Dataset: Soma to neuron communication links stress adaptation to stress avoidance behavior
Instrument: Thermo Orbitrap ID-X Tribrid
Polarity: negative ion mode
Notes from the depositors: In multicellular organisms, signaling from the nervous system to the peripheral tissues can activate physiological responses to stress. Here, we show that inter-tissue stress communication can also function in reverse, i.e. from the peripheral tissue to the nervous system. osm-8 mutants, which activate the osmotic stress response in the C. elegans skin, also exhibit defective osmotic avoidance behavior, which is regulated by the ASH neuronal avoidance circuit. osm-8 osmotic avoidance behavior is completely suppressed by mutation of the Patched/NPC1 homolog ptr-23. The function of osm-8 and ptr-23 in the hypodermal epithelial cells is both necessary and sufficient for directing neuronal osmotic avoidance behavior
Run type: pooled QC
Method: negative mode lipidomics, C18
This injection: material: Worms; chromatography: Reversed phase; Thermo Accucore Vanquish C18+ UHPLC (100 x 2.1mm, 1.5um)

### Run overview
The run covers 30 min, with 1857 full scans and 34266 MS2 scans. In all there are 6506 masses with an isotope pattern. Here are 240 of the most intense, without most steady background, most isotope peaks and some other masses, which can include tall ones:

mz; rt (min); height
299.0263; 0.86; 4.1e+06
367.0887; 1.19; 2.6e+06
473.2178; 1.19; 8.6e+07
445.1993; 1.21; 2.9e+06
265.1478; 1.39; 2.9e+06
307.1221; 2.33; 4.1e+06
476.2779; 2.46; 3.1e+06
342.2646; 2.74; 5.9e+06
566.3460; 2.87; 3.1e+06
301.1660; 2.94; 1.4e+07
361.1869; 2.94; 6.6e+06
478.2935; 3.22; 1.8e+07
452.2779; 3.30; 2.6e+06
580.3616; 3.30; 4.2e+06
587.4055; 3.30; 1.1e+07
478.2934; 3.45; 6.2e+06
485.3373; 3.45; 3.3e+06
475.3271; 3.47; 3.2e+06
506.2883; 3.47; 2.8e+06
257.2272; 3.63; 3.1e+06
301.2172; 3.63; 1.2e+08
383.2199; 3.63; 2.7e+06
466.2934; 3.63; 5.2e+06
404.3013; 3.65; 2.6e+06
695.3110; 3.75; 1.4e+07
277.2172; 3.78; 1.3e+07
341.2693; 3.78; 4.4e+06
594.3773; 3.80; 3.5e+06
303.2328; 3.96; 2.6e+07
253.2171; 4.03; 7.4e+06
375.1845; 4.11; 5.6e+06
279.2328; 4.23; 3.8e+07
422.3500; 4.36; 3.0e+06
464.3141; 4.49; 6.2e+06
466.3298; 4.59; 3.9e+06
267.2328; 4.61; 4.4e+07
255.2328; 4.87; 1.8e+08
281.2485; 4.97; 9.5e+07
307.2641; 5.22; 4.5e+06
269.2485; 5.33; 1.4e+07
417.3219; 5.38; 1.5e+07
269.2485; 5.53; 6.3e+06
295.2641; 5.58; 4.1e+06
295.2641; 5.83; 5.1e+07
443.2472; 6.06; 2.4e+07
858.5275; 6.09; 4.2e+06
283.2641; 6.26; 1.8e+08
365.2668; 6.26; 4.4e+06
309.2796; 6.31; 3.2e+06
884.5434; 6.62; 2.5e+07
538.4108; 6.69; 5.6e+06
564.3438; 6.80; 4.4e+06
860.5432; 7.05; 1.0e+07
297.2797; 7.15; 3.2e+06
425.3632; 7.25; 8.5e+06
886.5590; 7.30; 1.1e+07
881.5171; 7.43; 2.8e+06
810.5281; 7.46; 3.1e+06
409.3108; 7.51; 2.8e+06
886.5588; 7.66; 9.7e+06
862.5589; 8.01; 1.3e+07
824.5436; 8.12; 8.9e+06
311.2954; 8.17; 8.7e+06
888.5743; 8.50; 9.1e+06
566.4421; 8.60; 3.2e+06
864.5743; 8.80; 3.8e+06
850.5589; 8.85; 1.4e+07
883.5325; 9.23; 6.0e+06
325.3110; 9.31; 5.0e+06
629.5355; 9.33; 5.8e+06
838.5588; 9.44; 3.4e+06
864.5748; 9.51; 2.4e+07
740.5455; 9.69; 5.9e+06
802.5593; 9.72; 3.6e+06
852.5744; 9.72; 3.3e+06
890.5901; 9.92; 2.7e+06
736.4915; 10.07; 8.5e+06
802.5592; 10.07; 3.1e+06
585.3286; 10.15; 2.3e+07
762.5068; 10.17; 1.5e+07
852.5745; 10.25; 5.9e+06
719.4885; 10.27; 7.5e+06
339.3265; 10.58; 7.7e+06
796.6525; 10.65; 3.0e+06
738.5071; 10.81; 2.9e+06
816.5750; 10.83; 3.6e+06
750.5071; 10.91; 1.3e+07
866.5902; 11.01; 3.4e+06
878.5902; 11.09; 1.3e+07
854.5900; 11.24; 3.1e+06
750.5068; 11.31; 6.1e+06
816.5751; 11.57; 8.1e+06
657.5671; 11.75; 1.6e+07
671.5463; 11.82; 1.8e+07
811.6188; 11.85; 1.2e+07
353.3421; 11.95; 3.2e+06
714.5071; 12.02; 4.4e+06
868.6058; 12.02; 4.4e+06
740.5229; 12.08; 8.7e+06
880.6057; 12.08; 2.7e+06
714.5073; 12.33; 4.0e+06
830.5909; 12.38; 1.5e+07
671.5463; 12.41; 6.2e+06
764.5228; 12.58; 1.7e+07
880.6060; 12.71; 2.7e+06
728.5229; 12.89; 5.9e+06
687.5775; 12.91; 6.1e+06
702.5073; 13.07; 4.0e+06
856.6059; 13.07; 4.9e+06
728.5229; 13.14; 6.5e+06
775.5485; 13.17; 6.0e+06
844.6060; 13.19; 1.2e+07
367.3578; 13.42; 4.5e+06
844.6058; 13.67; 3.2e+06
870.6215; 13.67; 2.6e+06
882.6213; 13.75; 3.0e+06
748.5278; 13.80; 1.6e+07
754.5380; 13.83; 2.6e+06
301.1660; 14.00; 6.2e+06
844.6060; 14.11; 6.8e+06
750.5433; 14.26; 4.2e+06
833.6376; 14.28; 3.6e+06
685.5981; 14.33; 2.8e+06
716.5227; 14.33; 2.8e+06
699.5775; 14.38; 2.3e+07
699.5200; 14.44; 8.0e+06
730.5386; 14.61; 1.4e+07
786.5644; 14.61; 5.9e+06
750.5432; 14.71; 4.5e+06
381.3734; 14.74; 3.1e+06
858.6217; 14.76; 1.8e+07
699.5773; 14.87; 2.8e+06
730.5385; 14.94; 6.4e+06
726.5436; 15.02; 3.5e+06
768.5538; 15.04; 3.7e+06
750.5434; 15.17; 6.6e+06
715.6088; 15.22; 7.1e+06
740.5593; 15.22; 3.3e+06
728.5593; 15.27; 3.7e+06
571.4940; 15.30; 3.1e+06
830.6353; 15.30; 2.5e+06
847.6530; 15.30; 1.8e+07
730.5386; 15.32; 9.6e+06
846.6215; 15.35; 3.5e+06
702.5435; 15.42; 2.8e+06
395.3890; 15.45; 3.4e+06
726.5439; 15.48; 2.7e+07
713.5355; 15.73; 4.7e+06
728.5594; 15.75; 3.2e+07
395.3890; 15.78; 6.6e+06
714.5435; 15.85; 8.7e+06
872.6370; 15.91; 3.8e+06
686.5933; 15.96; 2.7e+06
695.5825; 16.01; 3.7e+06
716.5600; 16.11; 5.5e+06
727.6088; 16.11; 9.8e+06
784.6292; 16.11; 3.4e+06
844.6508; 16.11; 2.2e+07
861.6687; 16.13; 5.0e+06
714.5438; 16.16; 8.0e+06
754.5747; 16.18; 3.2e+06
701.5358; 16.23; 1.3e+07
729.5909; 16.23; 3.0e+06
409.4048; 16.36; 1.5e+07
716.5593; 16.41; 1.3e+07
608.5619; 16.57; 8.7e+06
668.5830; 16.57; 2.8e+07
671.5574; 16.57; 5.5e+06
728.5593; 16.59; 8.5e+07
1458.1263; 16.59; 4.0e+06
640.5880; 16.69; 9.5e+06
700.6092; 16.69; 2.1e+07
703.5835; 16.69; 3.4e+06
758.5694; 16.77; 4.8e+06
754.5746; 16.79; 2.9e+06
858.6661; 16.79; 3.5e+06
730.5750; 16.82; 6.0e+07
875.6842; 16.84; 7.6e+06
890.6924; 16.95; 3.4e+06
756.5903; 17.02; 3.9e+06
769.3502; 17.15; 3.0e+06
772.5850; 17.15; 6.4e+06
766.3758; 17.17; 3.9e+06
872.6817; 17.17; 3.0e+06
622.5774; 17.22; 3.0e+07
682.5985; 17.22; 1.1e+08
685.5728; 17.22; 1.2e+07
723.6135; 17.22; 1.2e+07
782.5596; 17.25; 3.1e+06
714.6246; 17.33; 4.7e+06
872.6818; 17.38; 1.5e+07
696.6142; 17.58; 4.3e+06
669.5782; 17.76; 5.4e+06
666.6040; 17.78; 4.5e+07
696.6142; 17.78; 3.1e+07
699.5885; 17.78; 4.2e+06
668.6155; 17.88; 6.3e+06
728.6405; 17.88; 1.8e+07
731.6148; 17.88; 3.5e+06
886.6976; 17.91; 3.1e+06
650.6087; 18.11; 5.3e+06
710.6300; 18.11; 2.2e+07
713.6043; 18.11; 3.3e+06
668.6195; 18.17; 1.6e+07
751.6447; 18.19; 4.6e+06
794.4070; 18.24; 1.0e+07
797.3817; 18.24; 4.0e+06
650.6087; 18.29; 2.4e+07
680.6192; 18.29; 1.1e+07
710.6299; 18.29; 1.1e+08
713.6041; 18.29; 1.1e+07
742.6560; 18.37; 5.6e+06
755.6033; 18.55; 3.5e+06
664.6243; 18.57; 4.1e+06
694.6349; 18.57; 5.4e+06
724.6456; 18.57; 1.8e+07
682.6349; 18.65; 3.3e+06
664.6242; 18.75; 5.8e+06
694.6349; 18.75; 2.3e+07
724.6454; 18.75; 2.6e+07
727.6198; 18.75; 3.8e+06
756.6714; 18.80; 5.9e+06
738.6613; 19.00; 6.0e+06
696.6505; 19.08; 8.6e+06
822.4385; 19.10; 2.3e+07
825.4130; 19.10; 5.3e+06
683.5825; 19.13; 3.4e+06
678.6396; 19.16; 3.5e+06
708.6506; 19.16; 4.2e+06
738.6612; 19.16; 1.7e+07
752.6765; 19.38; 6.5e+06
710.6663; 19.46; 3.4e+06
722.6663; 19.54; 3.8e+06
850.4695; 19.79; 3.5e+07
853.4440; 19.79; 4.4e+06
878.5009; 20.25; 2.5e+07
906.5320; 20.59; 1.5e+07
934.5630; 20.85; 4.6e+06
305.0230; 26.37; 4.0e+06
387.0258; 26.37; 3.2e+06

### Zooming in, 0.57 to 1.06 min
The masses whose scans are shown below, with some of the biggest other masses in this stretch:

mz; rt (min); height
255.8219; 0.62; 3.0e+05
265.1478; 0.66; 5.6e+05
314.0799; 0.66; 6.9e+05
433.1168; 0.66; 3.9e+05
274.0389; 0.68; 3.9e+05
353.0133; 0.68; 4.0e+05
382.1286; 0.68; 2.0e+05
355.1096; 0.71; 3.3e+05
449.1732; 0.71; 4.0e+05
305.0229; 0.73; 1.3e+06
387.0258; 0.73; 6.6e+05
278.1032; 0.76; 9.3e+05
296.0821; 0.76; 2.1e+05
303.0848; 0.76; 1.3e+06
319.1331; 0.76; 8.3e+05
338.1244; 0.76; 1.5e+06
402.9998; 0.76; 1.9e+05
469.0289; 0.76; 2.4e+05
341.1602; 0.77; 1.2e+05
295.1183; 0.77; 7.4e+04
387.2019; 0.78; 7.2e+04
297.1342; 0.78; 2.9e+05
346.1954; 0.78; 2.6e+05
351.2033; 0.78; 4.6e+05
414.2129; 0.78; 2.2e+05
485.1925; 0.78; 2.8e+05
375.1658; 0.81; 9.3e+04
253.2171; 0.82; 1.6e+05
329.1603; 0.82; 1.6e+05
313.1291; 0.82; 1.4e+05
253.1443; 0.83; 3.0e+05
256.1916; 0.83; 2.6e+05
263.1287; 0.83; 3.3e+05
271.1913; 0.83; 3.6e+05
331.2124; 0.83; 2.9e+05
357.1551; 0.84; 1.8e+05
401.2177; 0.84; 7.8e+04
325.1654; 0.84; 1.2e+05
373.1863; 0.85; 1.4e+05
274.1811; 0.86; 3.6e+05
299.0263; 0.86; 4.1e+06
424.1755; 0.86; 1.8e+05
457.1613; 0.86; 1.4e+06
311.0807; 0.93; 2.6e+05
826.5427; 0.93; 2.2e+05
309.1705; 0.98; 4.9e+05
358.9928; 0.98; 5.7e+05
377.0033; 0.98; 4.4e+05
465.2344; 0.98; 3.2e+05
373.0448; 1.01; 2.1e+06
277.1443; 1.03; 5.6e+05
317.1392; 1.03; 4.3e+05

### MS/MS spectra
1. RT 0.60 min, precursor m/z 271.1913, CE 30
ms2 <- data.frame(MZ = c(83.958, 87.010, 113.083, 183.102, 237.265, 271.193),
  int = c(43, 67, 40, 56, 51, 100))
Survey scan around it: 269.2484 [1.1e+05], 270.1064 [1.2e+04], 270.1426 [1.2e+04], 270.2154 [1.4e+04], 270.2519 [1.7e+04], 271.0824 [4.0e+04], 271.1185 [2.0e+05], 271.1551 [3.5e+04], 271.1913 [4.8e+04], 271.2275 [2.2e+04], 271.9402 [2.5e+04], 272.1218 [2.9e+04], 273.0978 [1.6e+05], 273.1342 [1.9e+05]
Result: Ion formula probably C15H27O4-. The spectrum may be mixed.

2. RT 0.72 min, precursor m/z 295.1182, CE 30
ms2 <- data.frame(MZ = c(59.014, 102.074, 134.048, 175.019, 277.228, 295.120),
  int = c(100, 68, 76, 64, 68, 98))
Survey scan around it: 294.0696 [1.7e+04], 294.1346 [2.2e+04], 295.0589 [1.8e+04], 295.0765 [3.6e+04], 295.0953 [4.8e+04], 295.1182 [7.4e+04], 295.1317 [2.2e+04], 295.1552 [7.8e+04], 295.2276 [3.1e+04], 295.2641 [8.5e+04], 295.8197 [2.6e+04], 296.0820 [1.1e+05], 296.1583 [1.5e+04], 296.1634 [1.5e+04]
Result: Ion formula probably C15H19O6-. This scan alone may not settle the call. The spectrum may be mixed.

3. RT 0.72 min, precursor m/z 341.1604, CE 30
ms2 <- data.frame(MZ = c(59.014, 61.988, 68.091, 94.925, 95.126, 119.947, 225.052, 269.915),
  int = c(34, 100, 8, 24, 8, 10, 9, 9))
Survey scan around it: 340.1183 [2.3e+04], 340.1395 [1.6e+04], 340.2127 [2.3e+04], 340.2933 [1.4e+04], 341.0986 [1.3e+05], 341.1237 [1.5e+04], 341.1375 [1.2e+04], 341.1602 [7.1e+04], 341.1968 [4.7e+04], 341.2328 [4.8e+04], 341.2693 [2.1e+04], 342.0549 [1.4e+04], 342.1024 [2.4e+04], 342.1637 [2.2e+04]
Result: Ion formula probably C17H25O7-. This scan alone may not settle the call. Some main peaks are unassigned, so the spectrum may be mixed. The spectrum may be mixed.

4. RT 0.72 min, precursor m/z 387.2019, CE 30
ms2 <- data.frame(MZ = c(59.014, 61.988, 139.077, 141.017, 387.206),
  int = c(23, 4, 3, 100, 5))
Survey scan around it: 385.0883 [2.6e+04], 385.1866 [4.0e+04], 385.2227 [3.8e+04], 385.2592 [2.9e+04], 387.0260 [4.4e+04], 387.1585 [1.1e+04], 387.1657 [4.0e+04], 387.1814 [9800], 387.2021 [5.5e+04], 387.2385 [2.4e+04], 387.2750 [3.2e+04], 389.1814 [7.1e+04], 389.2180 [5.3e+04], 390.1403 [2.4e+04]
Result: Ion formula probably C19H31O8-. Some main peaks are unassigned, so the spectrum may be mixed. The spectrum may be mixed.

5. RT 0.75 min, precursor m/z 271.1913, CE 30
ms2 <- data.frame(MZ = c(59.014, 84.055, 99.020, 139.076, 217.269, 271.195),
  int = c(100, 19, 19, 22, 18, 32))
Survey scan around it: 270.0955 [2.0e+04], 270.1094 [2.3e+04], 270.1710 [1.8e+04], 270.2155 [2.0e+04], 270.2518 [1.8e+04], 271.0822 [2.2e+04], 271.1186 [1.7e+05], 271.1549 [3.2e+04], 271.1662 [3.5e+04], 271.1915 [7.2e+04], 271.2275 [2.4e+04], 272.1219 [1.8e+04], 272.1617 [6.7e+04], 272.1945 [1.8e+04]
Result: Composition C15H27O4-; not identified further.
Peak assignments:
59.014 = C2H3O2-
139.076 = C8H11O2-
271.195 = C15H27O4- (precursor)

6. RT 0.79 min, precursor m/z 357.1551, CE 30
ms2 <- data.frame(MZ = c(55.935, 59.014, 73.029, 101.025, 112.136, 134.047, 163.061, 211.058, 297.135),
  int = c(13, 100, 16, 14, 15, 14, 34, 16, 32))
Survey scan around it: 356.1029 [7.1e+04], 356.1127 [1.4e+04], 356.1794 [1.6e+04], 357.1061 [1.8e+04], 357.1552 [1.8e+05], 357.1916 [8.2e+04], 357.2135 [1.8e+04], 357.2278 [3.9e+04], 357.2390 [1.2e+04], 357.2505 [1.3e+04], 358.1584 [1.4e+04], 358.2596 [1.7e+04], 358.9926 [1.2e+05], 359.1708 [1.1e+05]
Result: Composition C17H25O8-; not identified further.
Peak assignments:
59.014 = C2H3O2-
73.029 = C3H5O2-
101.025 = C4H5O3-
163.061 = C6H11O5-
297.135 = C15H21O6-

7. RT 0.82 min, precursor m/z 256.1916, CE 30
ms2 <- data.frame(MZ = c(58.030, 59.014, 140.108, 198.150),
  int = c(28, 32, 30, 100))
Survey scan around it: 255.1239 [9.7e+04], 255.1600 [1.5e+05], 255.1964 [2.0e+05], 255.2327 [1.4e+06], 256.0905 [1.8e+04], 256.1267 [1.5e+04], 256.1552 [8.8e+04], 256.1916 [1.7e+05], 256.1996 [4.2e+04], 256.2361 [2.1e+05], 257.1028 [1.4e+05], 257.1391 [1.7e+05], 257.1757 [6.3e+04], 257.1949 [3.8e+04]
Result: Composition C14H26NO3-; not identified further.
Peak assignments:
58.030 = C2H4NO-
59.014 = C2H3O2-
140.108 = C8H14NO-
198.150 = C11H20NO2-

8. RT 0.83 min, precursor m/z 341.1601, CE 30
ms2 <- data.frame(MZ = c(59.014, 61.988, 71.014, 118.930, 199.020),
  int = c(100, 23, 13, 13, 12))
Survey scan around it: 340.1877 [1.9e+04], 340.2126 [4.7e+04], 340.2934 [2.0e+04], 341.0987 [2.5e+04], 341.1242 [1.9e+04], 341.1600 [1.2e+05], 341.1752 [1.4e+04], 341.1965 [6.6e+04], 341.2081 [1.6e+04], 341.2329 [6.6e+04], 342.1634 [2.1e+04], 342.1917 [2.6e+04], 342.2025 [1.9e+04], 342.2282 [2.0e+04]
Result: Composition C17H25O7-; not identified further.
Peak assignments:
59.014 = C2H3O2-
71.014 = C3H3O2-

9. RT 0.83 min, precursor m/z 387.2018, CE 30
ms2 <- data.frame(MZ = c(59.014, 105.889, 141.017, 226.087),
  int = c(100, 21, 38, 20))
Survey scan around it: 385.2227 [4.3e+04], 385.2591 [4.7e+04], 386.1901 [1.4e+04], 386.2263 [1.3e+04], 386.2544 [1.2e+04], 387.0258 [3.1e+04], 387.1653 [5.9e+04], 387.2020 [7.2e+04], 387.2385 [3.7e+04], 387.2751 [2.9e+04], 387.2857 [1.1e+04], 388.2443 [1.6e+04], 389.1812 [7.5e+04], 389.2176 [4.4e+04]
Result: Ion formula probably C19H31O8-. The spectrum may be mixed.
Peak assignments:
59.014 = C2H3O2-

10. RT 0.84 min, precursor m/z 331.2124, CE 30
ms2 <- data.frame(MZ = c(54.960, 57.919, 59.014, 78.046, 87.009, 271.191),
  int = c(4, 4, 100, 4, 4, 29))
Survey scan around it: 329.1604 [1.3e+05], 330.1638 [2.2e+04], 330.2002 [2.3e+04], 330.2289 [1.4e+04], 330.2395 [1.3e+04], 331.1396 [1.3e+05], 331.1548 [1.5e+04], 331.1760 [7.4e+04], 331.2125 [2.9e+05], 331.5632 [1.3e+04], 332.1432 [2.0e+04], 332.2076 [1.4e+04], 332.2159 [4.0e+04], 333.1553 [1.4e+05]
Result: Composition C17H31O6-; not identified further.
Peak assignments:
59.014 = C2H3O2-
87.009 = C3H3O3-
271.191 = C15H27O4-

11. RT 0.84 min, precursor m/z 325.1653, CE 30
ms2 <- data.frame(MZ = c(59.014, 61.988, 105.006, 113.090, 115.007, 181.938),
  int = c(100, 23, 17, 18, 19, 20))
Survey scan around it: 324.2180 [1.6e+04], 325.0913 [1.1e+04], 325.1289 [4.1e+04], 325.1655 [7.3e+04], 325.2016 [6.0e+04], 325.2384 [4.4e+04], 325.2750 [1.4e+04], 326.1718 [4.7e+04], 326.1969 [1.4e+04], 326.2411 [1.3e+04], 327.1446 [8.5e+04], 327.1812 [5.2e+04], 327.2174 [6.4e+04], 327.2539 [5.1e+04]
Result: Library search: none. Formula: undetermined. The spectrum may be mixed.

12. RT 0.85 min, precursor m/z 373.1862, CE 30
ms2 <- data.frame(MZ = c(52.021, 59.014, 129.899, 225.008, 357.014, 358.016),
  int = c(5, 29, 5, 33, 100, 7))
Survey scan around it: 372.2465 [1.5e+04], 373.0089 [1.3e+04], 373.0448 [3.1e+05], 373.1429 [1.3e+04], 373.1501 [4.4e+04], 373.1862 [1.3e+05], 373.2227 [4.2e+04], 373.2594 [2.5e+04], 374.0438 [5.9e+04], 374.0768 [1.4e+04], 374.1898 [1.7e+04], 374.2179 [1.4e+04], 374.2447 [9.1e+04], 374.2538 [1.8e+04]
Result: Ion formula probably C18H29O8-. Another ion of the same compound would help confirm this. Some main peaks are unassigned, so the spectrum may be mixed. The spectrum may be mixed.

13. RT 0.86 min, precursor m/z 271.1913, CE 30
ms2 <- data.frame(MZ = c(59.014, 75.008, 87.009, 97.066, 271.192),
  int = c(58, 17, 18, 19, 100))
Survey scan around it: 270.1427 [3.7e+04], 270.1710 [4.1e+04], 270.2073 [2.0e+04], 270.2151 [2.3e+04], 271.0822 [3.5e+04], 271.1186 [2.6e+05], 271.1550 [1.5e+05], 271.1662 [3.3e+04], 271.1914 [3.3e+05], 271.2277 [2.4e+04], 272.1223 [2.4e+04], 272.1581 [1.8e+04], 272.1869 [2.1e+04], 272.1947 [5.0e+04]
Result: Composition C15H27O4-; not identified further.
Peak assignments:
59.014 = C2H3O2-
75.008 = C2H3O3-
87.009 = C3H3O3-
97.066 = C6H9O-
271.192 = C15H27O4- (precursor)

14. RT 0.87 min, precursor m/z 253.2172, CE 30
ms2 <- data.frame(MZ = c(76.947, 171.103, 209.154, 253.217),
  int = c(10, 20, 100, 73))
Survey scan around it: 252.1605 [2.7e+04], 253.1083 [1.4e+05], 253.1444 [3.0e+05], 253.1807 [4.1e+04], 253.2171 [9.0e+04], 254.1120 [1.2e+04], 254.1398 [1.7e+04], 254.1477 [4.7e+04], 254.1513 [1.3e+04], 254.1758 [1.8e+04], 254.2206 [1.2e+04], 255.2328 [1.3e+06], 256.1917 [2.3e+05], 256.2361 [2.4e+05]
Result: Ion C16H29O2-, likely [M-H]- of C16H30O2; structure open. The spectrum may be mixed.
Peak assignments:
209.154 = C13H21O2-
253.217 = C16H29O2- (precursor)

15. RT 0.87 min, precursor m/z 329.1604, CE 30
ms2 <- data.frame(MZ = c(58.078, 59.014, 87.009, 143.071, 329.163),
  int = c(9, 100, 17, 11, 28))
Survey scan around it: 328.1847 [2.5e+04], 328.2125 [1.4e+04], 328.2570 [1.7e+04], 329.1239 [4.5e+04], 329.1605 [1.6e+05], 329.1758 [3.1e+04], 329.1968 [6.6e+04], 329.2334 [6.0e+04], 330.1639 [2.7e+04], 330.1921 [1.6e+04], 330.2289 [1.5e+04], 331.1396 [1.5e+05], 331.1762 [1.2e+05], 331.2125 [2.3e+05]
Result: Ion formula probably C16H25O7-. This scan alone may not settle the call. The spectrum may be mixed.
Peak assignments:
59.014 = C2H3O2-
87.009 = C3H3O3-
143.071 = C7H11O3-
329.163 = C16H25O7- (precursor)

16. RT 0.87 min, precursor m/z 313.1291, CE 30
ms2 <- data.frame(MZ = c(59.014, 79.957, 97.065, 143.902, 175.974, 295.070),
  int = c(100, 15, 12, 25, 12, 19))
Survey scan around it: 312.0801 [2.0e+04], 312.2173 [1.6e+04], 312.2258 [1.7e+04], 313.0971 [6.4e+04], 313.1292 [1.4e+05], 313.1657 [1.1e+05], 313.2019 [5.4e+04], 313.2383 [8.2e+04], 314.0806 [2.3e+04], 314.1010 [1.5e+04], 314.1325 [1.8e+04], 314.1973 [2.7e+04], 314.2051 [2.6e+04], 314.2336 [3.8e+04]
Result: Composition C15H21O7-; not identified further. Another ion of the same compound would help confirm this.
Peak assignments:
59.014 = C2H3O2-
97.065 = C6H9O-

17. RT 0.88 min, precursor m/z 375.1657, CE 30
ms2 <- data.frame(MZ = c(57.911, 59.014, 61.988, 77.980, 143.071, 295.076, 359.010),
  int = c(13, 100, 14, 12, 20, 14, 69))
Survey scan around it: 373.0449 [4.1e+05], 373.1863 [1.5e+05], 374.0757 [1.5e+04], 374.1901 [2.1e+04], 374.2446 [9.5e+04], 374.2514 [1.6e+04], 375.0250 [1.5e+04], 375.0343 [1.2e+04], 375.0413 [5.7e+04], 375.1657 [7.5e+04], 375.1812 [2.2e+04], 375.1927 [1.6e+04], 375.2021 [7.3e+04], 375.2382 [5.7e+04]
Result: Ion formula probably C17H27O9-. This scan alone may not settle the call. The spectrum may be mixed.

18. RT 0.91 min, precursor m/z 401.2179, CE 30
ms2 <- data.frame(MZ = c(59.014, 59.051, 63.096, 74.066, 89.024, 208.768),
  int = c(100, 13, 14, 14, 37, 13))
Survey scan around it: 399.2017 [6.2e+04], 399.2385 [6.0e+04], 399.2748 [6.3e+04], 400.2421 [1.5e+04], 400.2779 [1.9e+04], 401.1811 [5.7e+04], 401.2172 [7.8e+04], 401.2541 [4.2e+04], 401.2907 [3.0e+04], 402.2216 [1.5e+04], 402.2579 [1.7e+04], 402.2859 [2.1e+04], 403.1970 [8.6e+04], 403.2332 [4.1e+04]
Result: Composition C20H33O8-; not identified further.
Peak assignments:
59.014 = C2H3O2-
59.051 = C3H7O-
89.024 = C3H5O3-

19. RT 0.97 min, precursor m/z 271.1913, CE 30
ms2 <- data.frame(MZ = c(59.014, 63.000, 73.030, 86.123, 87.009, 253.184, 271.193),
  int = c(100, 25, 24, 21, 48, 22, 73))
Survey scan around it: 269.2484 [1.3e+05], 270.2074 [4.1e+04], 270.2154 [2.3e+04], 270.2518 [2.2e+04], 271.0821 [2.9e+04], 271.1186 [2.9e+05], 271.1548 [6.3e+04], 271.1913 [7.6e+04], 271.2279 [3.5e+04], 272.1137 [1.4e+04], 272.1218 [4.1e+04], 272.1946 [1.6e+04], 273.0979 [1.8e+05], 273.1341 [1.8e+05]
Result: Ion formula probably C15H27O4-. The spectrum may be mixed.
Peak assignments:
59.014 = C2H3O2-
73.030 = C3H5O2-
87.009 = C3H3O3-
271.193 = C15H27O4- (precursor)

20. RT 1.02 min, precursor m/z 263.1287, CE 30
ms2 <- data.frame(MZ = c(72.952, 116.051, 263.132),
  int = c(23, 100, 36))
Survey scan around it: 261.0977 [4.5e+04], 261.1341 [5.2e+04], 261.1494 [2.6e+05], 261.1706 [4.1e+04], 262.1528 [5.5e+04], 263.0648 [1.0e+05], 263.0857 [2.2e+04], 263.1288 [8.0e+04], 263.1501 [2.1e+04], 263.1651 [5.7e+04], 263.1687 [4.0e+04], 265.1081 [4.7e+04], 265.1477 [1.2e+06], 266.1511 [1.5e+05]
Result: Ion formula probably C15H19O4-. This scan alone may not settle the call. The spectrum may be mixed.

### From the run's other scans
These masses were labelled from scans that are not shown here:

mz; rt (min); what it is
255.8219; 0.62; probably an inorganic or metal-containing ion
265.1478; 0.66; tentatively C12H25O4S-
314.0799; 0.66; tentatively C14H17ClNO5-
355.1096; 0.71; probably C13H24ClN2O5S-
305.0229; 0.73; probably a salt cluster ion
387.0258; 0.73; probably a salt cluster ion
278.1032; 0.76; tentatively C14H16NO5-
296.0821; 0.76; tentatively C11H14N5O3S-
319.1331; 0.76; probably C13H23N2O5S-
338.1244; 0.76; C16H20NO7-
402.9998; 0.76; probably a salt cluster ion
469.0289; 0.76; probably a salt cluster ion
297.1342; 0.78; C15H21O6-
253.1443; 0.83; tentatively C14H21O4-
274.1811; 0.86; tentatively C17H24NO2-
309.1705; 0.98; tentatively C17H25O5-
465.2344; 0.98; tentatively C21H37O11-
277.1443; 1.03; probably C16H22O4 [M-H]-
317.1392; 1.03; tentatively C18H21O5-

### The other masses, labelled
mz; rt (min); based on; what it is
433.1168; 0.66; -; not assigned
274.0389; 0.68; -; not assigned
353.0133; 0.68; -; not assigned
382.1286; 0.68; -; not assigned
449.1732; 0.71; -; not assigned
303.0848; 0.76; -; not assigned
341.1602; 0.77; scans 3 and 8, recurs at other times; tentatively C17H25O7- (the spectrum may be mixed) (perhaps background, or a peak's tail)
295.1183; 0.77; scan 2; tentatively C15H19O6- (the spectrum may be mixed)
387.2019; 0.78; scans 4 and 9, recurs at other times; tentatively C19H31O8- (the spectrum may be mixed) (perhaps background, or a peak's tail)
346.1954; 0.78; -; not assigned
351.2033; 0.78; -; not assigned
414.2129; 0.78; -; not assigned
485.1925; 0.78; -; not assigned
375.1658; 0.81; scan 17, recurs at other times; tentatively C17H27O9- (the spectrum may be mixed) (perhaps background, or a peak's tail)
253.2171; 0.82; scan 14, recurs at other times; probably C16H30O2 [M-H]- (the spectrum may be mixed) (perhaps background, or a peak's tail)
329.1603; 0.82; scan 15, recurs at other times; tentatively C16H25O7- (the spectrum may be mixed) (perhaps background, or a peak's tail)
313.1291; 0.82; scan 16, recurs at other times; probably C15H21O7- (perhaps background, or a peak's tail)
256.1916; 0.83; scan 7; C14H26NO3-
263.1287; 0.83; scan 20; tentatively C15H19O4- (the spectrum may be mixed)
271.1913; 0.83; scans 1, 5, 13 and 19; tentatively C15H27O4- (the spectrum may be mixed)
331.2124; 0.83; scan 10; C17H31O6-
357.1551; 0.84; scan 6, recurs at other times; C17H25O8- (perhaps background, or a peak's tail)
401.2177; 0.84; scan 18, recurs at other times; C20H33O8- (perhaps background, or a peak's tail)
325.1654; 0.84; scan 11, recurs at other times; not assigned (perhaps background, or a peak's tail)
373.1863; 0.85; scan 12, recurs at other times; tentatively C18H29O8- (the spectrum may be mixed) (perhaps background, or a peak's tail)
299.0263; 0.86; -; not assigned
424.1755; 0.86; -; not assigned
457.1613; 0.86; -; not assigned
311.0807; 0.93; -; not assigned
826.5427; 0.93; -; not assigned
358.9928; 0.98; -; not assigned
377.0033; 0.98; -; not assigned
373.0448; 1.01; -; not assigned